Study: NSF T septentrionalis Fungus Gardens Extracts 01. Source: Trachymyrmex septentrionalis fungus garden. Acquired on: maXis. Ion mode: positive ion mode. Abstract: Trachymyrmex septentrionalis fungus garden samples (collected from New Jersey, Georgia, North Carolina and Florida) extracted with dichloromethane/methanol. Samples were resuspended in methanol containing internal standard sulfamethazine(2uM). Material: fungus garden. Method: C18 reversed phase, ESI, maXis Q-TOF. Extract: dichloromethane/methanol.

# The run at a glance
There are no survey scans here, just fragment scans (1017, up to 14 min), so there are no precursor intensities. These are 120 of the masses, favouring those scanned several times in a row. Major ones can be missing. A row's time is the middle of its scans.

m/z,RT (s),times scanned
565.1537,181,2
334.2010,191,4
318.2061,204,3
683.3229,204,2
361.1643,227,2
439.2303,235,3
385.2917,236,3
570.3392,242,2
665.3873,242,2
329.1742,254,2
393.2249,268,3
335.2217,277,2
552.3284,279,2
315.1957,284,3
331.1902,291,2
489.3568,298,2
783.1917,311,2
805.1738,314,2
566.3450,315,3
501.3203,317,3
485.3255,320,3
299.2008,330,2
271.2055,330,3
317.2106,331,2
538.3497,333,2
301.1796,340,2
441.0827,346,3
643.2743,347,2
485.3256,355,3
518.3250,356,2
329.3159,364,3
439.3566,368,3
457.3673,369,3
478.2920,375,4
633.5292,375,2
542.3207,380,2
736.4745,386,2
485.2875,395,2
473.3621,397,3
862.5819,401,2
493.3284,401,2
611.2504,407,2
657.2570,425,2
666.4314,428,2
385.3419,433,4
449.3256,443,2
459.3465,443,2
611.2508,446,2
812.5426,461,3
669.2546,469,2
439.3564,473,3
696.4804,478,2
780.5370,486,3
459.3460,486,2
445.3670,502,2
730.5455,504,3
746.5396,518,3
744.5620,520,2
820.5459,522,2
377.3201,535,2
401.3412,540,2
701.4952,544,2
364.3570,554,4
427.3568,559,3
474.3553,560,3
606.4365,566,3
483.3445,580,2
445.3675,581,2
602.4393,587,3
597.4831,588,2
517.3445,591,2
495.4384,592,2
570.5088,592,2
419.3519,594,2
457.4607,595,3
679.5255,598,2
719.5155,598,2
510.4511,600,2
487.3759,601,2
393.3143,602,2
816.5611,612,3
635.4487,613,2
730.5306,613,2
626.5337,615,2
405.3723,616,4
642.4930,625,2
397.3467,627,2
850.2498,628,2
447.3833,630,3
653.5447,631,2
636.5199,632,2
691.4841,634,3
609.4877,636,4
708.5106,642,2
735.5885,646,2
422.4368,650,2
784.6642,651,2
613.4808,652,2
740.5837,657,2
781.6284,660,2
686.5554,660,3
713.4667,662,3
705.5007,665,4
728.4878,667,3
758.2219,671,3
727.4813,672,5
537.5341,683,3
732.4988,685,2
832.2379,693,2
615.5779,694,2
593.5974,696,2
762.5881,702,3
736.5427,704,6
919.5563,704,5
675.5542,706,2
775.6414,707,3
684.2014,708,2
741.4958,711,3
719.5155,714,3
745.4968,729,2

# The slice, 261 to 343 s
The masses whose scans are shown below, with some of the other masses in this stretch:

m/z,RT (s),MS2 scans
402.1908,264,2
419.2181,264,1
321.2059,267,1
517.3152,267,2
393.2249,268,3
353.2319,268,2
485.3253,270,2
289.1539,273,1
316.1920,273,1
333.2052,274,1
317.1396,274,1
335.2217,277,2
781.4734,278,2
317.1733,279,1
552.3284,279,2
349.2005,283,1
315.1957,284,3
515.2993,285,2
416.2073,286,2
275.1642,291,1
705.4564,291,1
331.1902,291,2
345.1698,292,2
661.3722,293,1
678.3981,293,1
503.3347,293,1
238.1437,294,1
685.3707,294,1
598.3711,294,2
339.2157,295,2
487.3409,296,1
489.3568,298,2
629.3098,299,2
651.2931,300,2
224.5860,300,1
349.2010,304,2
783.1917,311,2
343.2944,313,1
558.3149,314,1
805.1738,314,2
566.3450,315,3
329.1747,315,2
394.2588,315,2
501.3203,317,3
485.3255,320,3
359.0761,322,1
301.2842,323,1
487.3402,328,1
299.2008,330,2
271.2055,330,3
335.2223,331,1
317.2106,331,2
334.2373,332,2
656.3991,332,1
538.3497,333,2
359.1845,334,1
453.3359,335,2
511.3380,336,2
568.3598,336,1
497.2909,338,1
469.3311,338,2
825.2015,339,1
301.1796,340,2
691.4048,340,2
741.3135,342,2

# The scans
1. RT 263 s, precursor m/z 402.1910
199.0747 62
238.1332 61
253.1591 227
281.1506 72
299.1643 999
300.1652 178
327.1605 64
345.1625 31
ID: Best ion formula, uncertain: C22H28NO6+. This scan alone may not settle the call. Estimated probability 0.78.
Peak formulas, by exact mass:
199.0747 = C13H11O2+
253.1591 = C18H21O+
299.1643 = C19H23O3+

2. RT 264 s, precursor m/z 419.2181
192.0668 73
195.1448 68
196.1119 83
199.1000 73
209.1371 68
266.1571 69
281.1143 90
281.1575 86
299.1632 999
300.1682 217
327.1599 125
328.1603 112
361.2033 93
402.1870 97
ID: Best ion formula, uncertain: C22H31N2O6+. This scan alone may not settle the call. Estimated probability 0.76.
Peak formulas, by exact mass:
196.1119 = C14H14N+
209.1371 = C9H21O5+
281.1143 = C13H17N2O5+
299.1632 = C19H23O3+
327.1599 = C20H23O4+

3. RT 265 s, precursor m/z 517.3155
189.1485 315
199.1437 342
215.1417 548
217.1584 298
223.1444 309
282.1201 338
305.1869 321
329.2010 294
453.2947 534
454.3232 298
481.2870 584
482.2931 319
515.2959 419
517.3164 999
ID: Composition C30H45O7+; not identified further. This scan alone may not settle the call. Much of the strong signal is not assigned to this ion.

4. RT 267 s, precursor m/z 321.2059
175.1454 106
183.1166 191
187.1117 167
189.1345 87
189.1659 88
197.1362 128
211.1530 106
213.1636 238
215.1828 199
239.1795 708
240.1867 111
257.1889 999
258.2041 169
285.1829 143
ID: Composition C19H29O4+; not identified further. Estimated probability 1.00.
Peak formulas, by exact mass:
187.1117 = C13H15O+
213.1636 = C16H21+
239.1795 = C18H23+
240.1867 = C18H24+•
257.1889 = C18H25O+

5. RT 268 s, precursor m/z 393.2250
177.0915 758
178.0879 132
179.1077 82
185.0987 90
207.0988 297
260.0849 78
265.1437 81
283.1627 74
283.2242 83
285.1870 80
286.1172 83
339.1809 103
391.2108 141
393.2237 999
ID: Best ion formula, uncertain: C20H34NaO6+. This scan alone may not settle the call. Estimated probability 0.76.
Peak formulas, by exact mass:
177.0915 = C11H13O2+
207.0988 = C10H16NaO3+
265.1437 = C15H21O4+
393.2237 = C20H34NaO6+ (precursor)
Candidates for C20H34O6 [M+Na]+, with the chance of each:
6-keto-PGF1a, CCCCCC(O)C=CC1C(O)CC(O)C1CC(=O)CCCCC(=O)O: 0.40
something else: 0.60

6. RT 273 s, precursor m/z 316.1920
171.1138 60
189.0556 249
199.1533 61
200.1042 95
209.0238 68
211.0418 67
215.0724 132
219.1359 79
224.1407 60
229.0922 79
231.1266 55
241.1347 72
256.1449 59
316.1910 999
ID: Best ion formula, uncertain: C19H26NO3+. This scan alone may not settle the call.

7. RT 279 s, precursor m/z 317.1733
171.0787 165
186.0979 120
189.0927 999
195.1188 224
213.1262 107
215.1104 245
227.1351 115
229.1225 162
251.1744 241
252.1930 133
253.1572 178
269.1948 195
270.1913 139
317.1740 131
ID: Composition C19H25O4+; not identified further. This scan alone may not settle the call.

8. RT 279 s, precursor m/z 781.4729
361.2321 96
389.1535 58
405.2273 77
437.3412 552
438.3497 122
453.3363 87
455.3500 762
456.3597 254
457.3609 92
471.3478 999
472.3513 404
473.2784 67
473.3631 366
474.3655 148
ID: Ion C42H69O13+, likely [M+H]+ of C42H68O13; structure open. Estimated probability 0.93.
Peak formulas, by exact mass:
389.1535 = C28H21O2+
405.2273 = C23H33O6+
437.3412 = C30H45O2+
438.3497 = C30H46O2+•
453.3363 = C30H45O3+
455.3500 = C30H47O3+
456.3597 = C30H48O3+•
471.3478 = C30H47O4+
473.3631 = C30H49O4+

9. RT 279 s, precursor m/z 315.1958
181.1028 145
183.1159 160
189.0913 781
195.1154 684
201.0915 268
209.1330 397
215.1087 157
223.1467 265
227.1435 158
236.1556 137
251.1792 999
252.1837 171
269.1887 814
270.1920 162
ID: Composition C20H27O3+; not identified further. Estimated probability 0.99.
Peak formulas, by exact mass:
183.1159 = C14H15+
189.0913 = C12H13O2+
201.0915 = C13H13O2+
209.1330 = C16H17+
227.1435 = C16H19O+
236.1556 = C18H20+•
251.1792 = C19H23+
269.1887 = C19H25O+

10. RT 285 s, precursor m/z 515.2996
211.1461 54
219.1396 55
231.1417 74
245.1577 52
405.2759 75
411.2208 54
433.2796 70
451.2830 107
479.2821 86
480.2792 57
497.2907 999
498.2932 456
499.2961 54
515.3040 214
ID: Composition C30H43O7+; not identified further. Estimated probability 0.91.
Peak formulas, by exact mass:
451.2830 = C29H39O4+
497.2907 = C30H41O6+
515.3040 = C30H43O7+ (precursor)

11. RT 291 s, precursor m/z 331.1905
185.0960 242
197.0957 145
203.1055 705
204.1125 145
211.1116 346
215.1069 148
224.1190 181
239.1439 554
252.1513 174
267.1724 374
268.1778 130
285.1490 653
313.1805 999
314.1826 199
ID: Composition C20H27O4+; not identified further. Estimated probability 1.00.
Peak formulas, by exact mass:
185.0960 = C13H13O+
197.0957 = C14H13O+
203.1055 = C13H15O2+
211.1116 = C15H15O+
215.1069 = C14H15O2+
224.1190 = C16H16O+•
239.1439 = C17H19O+
252.1513 = C18H20O+•
285.1490 = C18H21O3+
313.1805 = C20H25O3+

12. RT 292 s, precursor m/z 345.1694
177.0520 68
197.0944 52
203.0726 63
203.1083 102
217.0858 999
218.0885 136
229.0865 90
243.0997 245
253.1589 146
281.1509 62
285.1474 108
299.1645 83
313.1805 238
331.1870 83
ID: Ion C20H25O5+, likely [M+H]+ of C20H24O5; structure open. Estimated probability 0.96.
Peak formulas, by exact mass:
217.0858 = C13H13O3+
229.0865 = C14H13O3+
253.1589 = C18H21O+
285.1474 = C18H21O3+
299.1645 = C19H23O3+
Candidates for C20H24O5 [M+H]+, with the chance of each:
CC(C(=O)O)c1ccc2c(c1)C(=O)CC1C(C)(C(=O)O)CCCC21C (in silico): 0.14
CC1(C(=O)O)CCCC2(C)C3=C(CCC12)C(=O)C1=C(CC3)C(=O)OC1: 0.05
something else: 0.81

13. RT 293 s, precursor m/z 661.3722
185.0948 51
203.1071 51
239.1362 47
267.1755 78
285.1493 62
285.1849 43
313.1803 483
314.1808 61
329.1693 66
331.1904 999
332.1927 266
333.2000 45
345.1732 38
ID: Best ion formula, uncertain: C40H53O8+. Another ion of the same compound would help confirm this. Estimated probability 0.85.
Peak formulas, by exact mass:
203.1071 = C13H15O2+
285.1493 = C18H21O3+
285.1849 = C19H25O2+
313.1803 = C20H25O3+
331.1904 = C20H27O4+

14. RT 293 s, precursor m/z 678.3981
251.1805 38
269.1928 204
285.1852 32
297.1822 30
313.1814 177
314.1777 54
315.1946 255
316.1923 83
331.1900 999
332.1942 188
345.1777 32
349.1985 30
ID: [2M+NH4]+ of C20H26O4; a weak lead is 15-Hydroxy-7-oxodehydroabietic acid, CC(C)(O)c1ccc2c(c1)C(=O)CC1C(C)(C(=O)O)CCCC21C or something close to it. Another ion of the same compound would help confirm this. Estimated probability 0.51.
Peak formulas, by exact mass:
313.1814 = C23H23N+•
315.1946 = C20H27O3+
331.1900 = C20H27O4+

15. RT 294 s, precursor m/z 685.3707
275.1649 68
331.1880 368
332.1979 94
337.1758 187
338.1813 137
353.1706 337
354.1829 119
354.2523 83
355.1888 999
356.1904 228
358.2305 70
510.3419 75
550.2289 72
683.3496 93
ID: Best ion formula, uncertain: C40H54NaO8+. Estimated probability 0.57.
Peak formulas, by exact mass:
275.1649 = C17H23O3+
331.1880 = C18H28NaO4+
337.1758 = C20H26NaO3+
353.1706 = C20H26NaO4+
354.1829 = C22H26O4+•

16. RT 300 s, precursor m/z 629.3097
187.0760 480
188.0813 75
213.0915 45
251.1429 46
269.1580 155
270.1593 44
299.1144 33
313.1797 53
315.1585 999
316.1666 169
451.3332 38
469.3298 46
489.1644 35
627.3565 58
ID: Composition C38H45O8+; not identified further. Estimated probability 0.94.
Peak formulas, by exact mass:
187.0760 = C12H11O2+
213.0915 = C14H13O2+
251.1429 = C18H19O+
269.1580 = C11H25O7+
313.1797 = C20H25O3+
315.1585 = C19H23O4+
316.1666 = C19H24O4+•

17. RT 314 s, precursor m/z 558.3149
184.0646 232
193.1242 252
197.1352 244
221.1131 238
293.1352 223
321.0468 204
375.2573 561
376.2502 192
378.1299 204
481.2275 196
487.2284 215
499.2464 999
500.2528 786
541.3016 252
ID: Best ion formula, uncertain: C26H50NNaO8P+. Another ion of the same compound would help confirm this.

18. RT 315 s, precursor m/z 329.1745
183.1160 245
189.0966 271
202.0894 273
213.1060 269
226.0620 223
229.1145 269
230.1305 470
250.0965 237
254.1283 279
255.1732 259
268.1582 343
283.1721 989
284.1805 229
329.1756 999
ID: Composition C20H25O4+; not identified further. Much of the strong signal is not assigned to this ion.

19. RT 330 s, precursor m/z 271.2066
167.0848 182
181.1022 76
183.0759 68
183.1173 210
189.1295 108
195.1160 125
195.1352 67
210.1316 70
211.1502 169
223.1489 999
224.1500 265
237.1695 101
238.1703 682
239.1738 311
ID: Best ion formula, uncertain: C19H27O+. Possibly formed in the source. Estimated probability 0.81.
Peak formulas, by exact mass:
183.1173 = C14H15+
223.1489 = C17H19+
238.1703 = C18H22+•

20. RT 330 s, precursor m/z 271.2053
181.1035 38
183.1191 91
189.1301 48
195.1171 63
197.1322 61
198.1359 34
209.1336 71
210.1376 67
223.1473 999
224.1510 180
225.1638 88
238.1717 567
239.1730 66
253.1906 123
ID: Best ion formula, uncertain: C19H27O+. Estimated probability 0.84.
Peak formulas, by exact mass:
197.1322 = C15H17+
223.1473 = C17H19+
225.1638 = C17H21+
238.1717 = C18H22+•

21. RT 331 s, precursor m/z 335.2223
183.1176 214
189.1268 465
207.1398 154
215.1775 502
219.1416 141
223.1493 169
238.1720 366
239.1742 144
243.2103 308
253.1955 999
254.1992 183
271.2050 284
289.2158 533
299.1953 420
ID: Composition C20H31O4+; not identified further. Estimated probability 0.97.
Peak formulas, by exact mass:
183.1176 = C14H15+
189.1268 = C13H17O+
238.1720 = C18H22+•
243.2103 = C18H27+
253.1955 = C19H25+
271.2050 = C19H27O+
289.2158 = C19H29O2+

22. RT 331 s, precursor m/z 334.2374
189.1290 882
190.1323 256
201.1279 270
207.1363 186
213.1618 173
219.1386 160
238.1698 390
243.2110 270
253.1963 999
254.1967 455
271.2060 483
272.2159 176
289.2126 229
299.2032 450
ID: Composition C20H32NO3+; not identified further. This scan alone may not settle the call.

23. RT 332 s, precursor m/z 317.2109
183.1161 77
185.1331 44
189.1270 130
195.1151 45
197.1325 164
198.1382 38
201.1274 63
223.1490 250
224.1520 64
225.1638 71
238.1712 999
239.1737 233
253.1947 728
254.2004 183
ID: Ion C20H29O3+, likely [M+H]+ of C20H28O3; structure open. Estimated probability 0.99.
Peak formulas, by exact mass:
183.1161 = C14H15+
185.1331 = C14H17+
189.1270 = C13H17O+
197.1325 = C15H17+
201.1274 = C14H17O+
223.1490 = C17H19+
225.1638 = C17H21+
238.1712 = C18H22+•
253.1947 = C19H25+
Candidates for C20H28O3 [M+H]+, with the chance of each:
CC(C)(O)c1ccc2c(c1)CCC1C(C)(C(=O)O)CCCC21C: 0.24
Majusanic acid E, CC(CO)c1ccc2c(c1)CCC1C(C)(C(=O)O)CCCC21C: 0.04
CC(C)c1ccc2c(c1)C(O)CC1C(C)(C(=O)O)CCCC21C: 0.04
something else: 0.68

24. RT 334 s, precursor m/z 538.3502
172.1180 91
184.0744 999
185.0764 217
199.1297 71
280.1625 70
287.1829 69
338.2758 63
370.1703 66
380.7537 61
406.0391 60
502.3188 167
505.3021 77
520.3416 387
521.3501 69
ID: Composition C26H53NO8P+; not identified further. This scan alone may not settle the call.

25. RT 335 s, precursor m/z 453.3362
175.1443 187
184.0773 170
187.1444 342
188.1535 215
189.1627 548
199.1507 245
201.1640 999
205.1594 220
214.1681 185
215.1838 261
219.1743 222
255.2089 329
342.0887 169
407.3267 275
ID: Composition C30H45O3+; not identified further. Much of the strong signal is not assigned to this ion.

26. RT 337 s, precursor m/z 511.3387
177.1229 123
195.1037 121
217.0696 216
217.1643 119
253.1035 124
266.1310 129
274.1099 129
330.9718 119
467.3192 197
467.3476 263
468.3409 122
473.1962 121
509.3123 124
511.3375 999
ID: Best ion formula, uncertain: C30H48NaO5+.

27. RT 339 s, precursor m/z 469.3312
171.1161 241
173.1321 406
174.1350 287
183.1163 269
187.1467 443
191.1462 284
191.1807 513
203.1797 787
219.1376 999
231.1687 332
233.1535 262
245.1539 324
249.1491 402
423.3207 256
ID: Composition C30H45O4+; not identified further.

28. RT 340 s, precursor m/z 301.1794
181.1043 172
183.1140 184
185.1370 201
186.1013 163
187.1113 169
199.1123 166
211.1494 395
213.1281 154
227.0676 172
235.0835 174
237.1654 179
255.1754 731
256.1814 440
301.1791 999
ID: Composition C19H25O3+; not identified further.

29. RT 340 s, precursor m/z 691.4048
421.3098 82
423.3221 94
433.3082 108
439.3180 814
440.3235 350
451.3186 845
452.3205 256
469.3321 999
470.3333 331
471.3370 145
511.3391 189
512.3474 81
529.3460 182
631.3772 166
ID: Tentative formulas, best first: C39H55N4O7+ 0.09.

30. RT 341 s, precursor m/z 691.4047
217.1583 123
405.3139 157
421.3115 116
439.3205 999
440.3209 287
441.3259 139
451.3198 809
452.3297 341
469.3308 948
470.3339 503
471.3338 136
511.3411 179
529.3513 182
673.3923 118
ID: Composition C38H59O11+; not identified further. Estimated probability 0.97. Class: Prenol lipids.
Peak formulas, by exact mass:
217.1583 = C15H21O+
405.3139 = C29H41O+
421.3115 = C29H41O2+
439.3205 = C29H43O3+
451.3198 = C30H43O3+
452.3297 = C30H44O3+•
469.3308 = C30H45O4+
511.3411 = C32H47O5+
529.3513 = C32H49O6+
673.3923 = C38H57O10+

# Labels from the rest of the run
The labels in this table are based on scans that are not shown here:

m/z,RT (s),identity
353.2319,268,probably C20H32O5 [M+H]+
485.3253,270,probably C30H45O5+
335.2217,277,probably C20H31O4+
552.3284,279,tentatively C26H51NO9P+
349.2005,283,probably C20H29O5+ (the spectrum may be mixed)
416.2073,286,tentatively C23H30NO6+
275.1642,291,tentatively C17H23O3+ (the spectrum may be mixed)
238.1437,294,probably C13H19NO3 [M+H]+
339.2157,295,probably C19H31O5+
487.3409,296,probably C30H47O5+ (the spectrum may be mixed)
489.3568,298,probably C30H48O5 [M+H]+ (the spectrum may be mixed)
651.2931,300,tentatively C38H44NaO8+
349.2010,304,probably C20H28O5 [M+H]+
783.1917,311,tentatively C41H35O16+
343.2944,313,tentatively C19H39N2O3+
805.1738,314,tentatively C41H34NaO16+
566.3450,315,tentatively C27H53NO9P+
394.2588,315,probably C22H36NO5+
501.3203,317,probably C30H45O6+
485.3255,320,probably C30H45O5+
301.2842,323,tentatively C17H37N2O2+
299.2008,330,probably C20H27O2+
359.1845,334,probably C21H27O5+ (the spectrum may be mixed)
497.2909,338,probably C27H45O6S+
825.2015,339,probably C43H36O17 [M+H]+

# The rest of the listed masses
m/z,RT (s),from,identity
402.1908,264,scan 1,tentatively C22H28NO6+
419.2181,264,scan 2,tentatively C22H31N2O6+
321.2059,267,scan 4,C19H29O4+
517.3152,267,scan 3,probably C30H45O7+ (the spectrum may be mixed)
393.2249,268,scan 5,tentatively C20H34NaO6+
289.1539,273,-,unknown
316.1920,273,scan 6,tentatively C19H26NO3+
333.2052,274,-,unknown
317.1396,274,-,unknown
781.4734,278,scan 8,probably C42H68O13 [M+H]+
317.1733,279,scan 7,probably C19H25O4+
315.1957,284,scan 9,C20H27O3+
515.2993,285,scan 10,C30H43O7+
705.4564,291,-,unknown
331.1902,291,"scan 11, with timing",probably [M+H]+ of the molecule that gives 678.3981 (tentatively 15-Hydroxy-7-oxodehydroabietic acid or an isomer)
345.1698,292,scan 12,probably C20H24O5 [M+H]+
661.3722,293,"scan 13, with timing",probably [2M+H]+ of the molecule that gives 678.3981 (tentatively 15-Hydroxy-7-oxodehydroabietic acid or an isomer)
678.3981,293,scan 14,"tentatively 15-Hydroxy-7-oxodehydroabietic acid or an isomer, C20H26O4 [2M+NH4]+"
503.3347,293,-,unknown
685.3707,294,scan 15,tentatively C40H54NaO8+
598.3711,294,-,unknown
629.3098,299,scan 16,C38H45O8+
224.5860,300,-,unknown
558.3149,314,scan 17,tentatively C26H50NNaO8P+
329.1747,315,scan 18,probably C20H25O4+ (the spectrum may be mixed)
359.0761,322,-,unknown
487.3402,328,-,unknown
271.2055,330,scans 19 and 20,tentatively C19H27O+
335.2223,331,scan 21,C20H31O4+
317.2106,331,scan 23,probably C20H28O3 [M+H]+
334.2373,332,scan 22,probably C20H32NO3+
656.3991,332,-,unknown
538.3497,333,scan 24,probably C26H53NO8P+
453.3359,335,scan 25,probably C30H45O3+ (the spectrum may be mixed)
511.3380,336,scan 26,tentatively C30H48NaO5+
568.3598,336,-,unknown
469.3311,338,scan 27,probably C30H45O4+
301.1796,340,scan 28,probably C19H25O3+
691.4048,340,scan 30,C38H59O11+
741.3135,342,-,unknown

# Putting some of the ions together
- At 293 s, 3 masses probably come from one molecule, tentatively 15-Hydroxy-7-oxodehydroabietic acid or an isomer (C20H26O4): 678.3981 [2M+NH4]+, 331.1902 [M+H]+ and 661.3722 [2M+H]+.